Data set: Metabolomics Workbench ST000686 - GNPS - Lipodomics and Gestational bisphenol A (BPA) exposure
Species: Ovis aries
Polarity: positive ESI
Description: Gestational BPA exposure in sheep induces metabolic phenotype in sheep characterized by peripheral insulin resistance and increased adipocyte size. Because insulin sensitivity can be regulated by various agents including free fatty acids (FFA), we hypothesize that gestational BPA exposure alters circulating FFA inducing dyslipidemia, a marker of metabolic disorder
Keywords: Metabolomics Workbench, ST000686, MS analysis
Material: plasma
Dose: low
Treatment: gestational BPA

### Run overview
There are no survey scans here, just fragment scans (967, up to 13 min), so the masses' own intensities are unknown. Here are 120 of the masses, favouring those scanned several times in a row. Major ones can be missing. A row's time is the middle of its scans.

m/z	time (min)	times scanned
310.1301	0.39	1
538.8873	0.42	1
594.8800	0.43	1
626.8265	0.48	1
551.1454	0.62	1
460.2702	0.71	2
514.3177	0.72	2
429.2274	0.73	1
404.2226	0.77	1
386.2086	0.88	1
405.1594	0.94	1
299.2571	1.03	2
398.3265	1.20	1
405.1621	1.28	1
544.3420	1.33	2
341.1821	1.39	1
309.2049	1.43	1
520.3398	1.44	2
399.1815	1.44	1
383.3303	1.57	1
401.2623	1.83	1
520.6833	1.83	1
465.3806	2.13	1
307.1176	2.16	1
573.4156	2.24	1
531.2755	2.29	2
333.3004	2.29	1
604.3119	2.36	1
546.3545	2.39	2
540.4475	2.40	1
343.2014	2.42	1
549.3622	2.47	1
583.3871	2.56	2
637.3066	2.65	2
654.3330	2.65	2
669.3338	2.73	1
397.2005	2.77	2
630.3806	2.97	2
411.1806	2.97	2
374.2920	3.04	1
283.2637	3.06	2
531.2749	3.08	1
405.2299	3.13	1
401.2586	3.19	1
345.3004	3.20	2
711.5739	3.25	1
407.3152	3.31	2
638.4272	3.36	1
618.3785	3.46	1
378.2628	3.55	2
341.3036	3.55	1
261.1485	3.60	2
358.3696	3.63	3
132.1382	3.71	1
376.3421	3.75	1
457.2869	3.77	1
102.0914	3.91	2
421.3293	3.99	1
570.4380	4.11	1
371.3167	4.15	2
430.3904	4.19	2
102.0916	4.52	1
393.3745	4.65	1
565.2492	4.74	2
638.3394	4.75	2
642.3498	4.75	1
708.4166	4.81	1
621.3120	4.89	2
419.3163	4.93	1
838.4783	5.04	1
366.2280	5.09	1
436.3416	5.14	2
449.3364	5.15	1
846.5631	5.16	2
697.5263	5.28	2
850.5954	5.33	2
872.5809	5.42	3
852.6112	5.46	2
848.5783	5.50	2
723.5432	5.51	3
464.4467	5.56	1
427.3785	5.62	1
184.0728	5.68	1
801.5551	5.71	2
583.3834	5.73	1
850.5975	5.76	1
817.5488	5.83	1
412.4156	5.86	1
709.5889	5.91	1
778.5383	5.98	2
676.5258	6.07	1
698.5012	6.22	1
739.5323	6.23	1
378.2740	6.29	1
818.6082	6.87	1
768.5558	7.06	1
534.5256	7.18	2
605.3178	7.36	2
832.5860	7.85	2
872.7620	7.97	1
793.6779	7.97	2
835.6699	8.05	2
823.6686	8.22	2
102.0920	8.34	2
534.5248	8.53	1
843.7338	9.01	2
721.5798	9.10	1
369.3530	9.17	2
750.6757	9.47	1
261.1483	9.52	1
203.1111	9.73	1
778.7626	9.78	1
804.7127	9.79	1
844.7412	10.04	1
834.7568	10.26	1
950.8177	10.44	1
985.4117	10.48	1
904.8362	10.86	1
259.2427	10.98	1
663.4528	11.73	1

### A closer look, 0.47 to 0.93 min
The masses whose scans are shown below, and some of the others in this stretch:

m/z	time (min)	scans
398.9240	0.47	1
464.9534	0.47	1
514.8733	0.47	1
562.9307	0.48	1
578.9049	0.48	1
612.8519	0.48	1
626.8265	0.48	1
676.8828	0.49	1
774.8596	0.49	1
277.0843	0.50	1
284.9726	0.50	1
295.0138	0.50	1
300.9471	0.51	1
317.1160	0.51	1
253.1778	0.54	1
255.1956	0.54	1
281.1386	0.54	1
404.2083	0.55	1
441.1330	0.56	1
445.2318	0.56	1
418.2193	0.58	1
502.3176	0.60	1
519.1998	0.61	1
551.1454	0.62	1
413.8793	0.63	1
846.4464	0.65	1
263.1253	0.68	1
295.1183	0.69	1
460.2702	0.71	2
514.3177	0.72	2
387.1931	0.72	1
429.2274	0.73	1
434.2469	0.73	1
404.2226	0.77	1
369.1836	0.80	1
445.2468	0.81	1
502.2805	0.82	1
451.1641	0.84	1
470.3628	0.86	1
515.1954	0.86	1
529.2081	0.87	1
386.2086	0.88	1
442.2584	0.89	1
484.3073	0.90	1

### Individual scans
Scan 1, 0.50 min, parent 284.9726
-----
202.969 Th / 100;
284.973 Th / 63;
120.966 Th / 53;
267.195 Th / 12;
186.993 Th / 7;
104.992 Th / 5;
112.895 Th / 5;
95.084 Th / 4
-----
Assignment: Reads as inorganic or metal-containing ion.

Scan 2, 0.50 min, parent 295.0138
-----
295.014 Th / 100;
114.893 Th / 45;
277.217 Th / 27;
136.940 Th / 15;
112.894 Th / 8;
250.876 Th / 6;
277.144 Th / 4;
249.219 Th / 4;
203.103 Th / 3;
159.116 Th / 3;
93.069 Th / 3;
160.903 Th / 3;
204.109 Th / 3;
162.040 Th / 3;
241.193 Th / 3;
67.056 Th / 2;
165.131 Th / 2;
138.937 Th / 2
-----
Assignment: Reads as inorganic or metal-containing ion.

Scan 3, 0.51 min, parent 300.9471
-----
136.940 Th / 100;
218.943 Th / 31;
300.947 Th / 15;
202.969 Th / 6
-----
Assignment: Reads as inorganic or metal-containing ion.

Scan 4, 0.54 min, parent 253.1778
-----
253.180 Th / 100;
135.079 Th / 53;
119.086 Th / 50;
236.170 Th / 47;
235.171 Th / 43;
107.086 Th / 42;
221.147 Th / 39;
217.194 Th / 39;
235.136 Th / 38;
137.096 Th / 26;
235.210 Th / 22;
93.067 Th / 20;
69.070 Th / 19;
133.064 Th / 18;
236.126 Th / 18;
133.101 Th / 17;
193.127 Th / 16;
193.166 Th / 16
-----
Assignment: Small ions: 133.101 C10H13+, 69.070 C5H9+. No formula scored well. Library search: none.

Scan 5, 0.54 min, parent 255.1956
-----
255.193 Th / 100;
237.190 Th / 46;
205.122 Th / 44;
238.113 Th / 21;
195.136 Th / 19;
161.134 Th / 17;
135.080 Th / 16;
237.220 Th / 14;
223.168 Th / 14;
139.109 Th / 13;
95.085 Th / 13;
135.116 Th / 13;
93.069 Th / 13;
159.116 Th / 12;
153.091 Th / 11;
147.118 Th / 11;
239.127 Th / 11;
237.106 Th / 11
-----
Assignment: Tentative composition C15H27O3+.

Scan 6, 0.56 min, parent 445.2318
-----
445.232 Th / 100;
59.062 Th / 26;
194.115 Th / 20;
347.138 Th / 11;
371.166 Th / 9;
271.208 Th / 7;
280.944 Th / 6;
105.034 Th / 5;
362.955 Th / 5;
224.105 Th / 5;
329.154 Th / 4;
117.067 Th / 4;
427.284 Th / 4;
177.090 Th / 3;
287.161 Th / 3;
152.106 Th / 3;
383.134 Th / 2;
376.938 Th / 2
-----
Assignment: No formula scored well. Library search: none.

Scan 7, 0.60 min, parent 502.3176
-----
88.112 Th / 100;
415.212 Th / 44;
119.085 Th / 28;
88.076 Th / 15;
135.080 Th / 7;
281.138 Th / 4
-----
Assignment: Formula candidates: C29H44NO6+, score 0.70. If C29H44NO6+: assigned product ions: 415.212 C24H31O6+, 281.138 C15H21O5+, 135.080 C9H11O+, 119.085 C9H11+. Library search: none.

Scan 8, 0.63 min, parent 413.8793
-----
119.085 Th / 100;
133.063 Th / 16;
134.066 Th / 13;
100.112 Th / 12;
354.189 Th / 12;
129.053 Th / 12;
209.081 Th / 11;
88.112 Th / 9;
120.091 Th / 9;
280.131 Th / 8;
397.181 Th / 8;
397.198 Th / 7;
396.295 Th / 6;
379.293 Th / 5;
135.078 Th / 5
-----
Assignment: Small ions: 100.112 C6H14N+, 88.112 C5H14N+. No formula scored well. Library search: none.

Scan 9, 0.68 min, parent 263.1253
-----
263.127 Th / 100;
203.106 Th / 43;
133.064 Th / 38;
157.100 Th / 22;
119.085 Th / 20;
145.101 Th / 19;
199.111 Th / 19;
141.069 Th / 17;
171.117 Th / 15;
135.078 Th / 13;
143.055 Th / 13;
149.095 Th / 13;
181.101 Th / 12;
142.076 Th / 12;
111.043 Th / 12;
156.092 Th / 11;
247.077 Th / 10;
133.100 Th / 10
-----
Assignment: Small ions: 145.101 C11H13+, 119.085 C9H11+. No formula scored well. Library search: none.

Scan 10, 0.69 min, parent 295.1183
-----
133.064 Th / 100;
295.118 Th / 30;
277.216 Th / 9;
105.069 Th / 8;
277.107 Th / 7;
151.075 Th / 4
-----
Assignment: Ion formula C15H19O6+; adduct and structure open. This scan alone may not settle the call.
Peak formulas, by exact mass: 105.069 = C8H9+; 133.064 = C9H9O+; 151.075 = C9H11O2+; 277.107 = C15H17O5+ loss of H2O; 295.118 = C15H19O6+ precursor

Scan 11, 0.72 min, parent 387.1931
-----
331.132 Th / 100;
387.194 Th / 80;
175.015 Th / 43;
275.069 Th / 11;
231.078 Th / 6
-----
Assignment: Formula candidates: C19H32O6P+, score 0.31. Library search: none.

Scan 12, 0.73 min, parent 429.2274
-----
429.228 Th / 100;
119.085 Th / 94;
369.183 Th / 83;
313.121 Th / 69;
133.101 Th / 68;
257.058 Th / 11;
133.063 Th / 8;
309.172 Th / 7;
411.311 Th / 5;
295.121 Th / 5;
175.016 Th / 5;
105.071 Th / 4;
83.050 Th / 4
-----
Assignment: Ion C25H33O6+, likely [M+H]+ of C25H32O6; structure open.
Peak formulas, by exact mass: 83.050 = C5H7O+; 105.071 = C8H9+; 119.085 = C9H11+; 133.101 = C10H13+; 313.121 = C22H17O2+; 429.228 = C25H33O6+ precursor
Chance of each structure for C25H32O6 [M+H]+: Cc1ccc(C2OC3COC(c4ccc(C(C)C)cc4)OC3C(C(O)CO)O2)cc1C 0.12; Cc1ccc(C2OCC3OC(c4ccc(C(C)C)cc4)OC(C(O)CO)C3O2)cc1C 0.06; something else 0.82

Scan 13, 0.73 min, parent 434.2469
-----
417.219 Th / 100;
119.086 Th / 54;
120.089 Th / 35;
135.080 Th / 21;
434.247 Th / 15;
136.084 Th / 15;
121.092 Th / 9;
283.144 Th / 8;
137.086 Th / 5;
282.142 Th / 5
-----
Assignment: Tentative composition C26H32N3O3+. This scan alone may not settle the call.
Peak formulas, by exact mass: 119.086 = C9H11+; 135.080 = C9H11O+; 283.144 = C17H19N2O2+; 417.219 = C26H29N2O3+ loss of NH3; 434.247 = C26H32N3O3+ precursor

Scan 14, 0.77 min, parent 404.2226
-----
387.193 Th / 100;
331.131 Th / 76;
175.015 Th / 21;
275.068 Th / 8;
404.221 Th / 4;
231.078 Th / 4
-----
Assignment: Reads as metal adduct ion.

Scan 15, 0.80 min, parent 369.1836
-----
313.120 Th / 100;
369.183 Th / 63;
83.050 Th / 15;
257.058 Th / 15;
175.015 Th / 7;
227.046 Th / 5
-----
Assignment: Losses from the precursor: C4H8 to 313.120. Formula candidates: C19H30O5P+, score 0.57; C24H26NaO2+, score 0.12. Top candidate: [M+H]+ of C19H29O5P. If C19H30O5P+: fragments: 313.120 C15H22O5P+, 257.058 C11H14O5P+, 227.046 C10H12O4P+, 175.015 C6H8O4P+, 83.050 C5H7O+. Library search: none.

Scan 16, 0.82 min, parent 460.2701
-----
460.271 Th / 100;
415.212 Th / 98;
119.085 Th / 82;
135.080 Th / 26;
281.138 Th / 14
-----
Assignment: Tentative composition C26H38NO6+.
Peak formulas, by exact mass: 119.085 = C9H11+; 135.080 = C9H11O+; 281.138 = C15H21O5+; 415.212 = C24H31O6+ loss of C2H7N; 460.271 = C26H38NO6+ precursor

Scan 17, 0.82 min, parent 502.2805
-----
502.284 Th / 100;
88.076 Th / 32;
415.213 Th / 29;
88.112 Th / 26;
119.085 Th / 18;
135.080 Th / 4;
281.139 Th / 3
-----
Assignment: Formula candidates: C28H40NO7+, score 0.60. If C28H40NO7+: peaks explained: 415.213 C24H31O6+, 281.139 C15H21O5+, 135.080 C9H11O+, 119.085 C9H11+, 88.112 C5H14N+, 88.076 C4H10NO+. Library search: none.

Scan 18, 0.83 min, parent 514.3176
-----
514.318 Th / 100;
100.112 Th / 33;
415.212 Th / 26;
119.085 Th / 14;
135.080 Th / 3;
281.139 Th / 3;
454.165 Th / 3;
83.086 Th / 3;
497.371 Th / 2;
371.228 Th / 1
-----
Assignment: Small ions: 119.085 C9H11+, 100.112 C6H14N+, 83.086 C6H11+. Formula candidates: C30H44NO6+, score 0.42. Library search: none.

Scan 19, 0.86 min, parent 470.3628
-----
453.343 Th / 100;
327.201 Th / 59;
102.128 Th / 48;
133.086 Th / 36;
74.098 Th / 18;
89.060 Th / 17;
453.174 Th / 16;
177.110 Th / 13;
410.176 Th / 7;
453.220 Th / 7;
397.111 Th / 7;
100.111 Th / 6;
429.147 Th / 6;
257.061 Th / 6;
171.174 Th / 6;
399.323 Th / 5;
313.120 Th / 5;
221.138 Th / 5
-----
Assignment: Small ions: 133.086 C6H13O3+, 102.128 C6H16N+, 100.111 C6H14N+, 89.060 C4H9O2+. Commonly read as 133.086 (polyethylene glycol unit), 89.060 (polyethylene glycol unit), though other structures fit. No formula scored well. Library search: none.

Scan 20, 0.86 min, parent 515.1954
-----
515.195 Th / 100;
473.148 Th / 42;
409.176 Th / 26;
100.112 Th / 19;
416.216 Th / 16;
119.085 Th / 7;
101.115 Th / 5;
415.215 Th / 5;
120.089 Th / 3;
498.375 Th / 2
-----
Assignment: Losses from the precursor: C3H6 to 473.148. Small ions: 119.085 C9H11+, 100.112 C6H14N+. No formula scored well. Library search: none.

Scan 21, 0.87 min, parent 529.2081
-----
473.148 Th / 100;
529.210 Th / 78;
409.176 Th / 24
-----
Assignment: Formula candidates: C29H29N4O6+, score 0.09. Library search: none.

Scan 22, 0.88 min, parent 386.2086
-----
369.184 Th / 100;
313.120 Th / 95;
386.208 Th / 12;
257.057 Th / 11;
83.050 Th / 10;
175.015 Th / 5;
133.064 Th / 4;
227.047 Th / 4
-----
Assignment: Tentative composition C19H33NO5P+.
Peak formulas, by exact mass: 83.050 = C5H7O+; 133.064 = C9H9O+; 175.015 = C6H8O4P+; 227.047 = C10H12O4P+; 257.057 = C11H14O5P+; 313.120 = C15H22O5P+ loss of C4H11N; 369.184 = C19H30O5P+ loss of NH3; 386.208 = C19H33NO5P+ precursor

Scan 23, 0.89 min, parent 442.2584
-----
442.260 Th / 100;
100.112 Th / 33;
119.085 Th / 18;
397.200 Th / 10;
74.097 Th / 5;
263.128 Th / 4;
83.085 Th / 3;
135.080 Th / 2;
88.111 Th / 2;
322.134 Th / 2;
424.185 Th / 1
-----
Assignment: Losses from the precursor: C2H7N to 397.200. Small ions: 119.085 C9H11+, 100.112 C6H14N+, 88.111 C5H14N+, 83.085 C6H11+, 74.097 C4H12N+. No formula scored well. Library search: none.

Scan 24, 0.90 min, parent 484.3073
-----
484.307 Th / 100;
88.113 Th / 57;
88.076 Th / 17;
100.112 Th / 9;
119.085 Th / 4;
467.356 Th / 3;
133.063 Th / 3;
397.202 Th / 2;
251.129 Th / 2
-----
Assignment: Formula candidates: C29H42NO5+, score 0.62; C26H46NO5S+, score 0.09. If C29H42NO5+: assigned ions: 397.202 C24H29O5+, 251.129 C14H19O4+, 133.063 C9H9O+, 119.085 C9H11+, 100.112 C6H14N+, 88.113 C5H14N+, 88.076 C4H10NO+. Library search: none.

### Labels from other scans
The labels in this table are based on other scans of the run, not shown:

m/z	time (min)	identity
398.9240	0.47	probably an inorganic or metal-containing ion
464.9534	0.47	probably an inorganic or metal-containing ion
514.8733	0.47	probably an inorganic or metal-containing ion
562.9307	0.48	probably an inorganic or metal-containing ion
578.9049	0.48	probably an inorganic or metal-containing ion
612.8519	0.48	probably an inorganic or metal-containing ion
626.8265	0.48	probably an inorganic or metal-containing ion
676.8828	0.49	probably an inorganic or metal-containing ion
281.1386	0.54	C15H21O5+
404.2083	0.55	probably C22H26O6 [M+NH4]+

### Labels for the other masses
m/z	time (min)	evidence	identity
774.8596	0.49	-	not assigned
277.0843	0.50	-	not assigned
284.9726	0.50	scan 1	probably an inorganic or metal-containing ion
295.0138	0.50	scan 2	probably an inorganic or metal-containing ion
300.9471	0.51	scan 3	probably an inorganic or metal-containing ion
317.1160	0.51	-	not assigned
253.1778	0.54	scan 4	not assigned
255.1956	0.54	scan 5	tentatively C15H27O3+
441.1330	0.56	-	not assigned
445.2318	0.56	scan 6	not assigned
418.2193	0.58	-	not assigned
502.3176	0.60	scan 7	not assigned
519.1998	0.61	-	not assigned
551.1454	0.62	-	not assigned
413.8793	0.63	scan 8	not assigned
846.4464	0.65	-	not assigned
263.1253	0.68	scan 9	not assigned
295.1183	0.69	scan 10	probably C15H19O6+
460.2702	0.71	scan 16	tentatively C26H38NO6+
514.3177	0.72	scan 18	not assigned
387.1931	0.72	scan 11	not assigned
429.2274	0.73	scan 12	probably C25H32O6 [M+H]+
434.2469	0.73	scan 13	tentatively C26H32N3O3+
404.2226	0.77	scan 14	probably a metal adduct ion
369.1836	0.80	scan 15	not assigned
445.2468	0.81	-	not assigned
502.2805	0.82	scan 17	not assigned
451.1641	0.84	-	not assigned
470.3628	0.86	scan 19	not assigned
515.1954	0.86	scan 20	not assigned
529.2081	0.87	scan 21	not assigned
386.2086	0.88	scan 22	tentatively C19H33NO5P+
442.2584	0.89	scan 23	not assigned
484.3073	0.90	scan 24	not assigned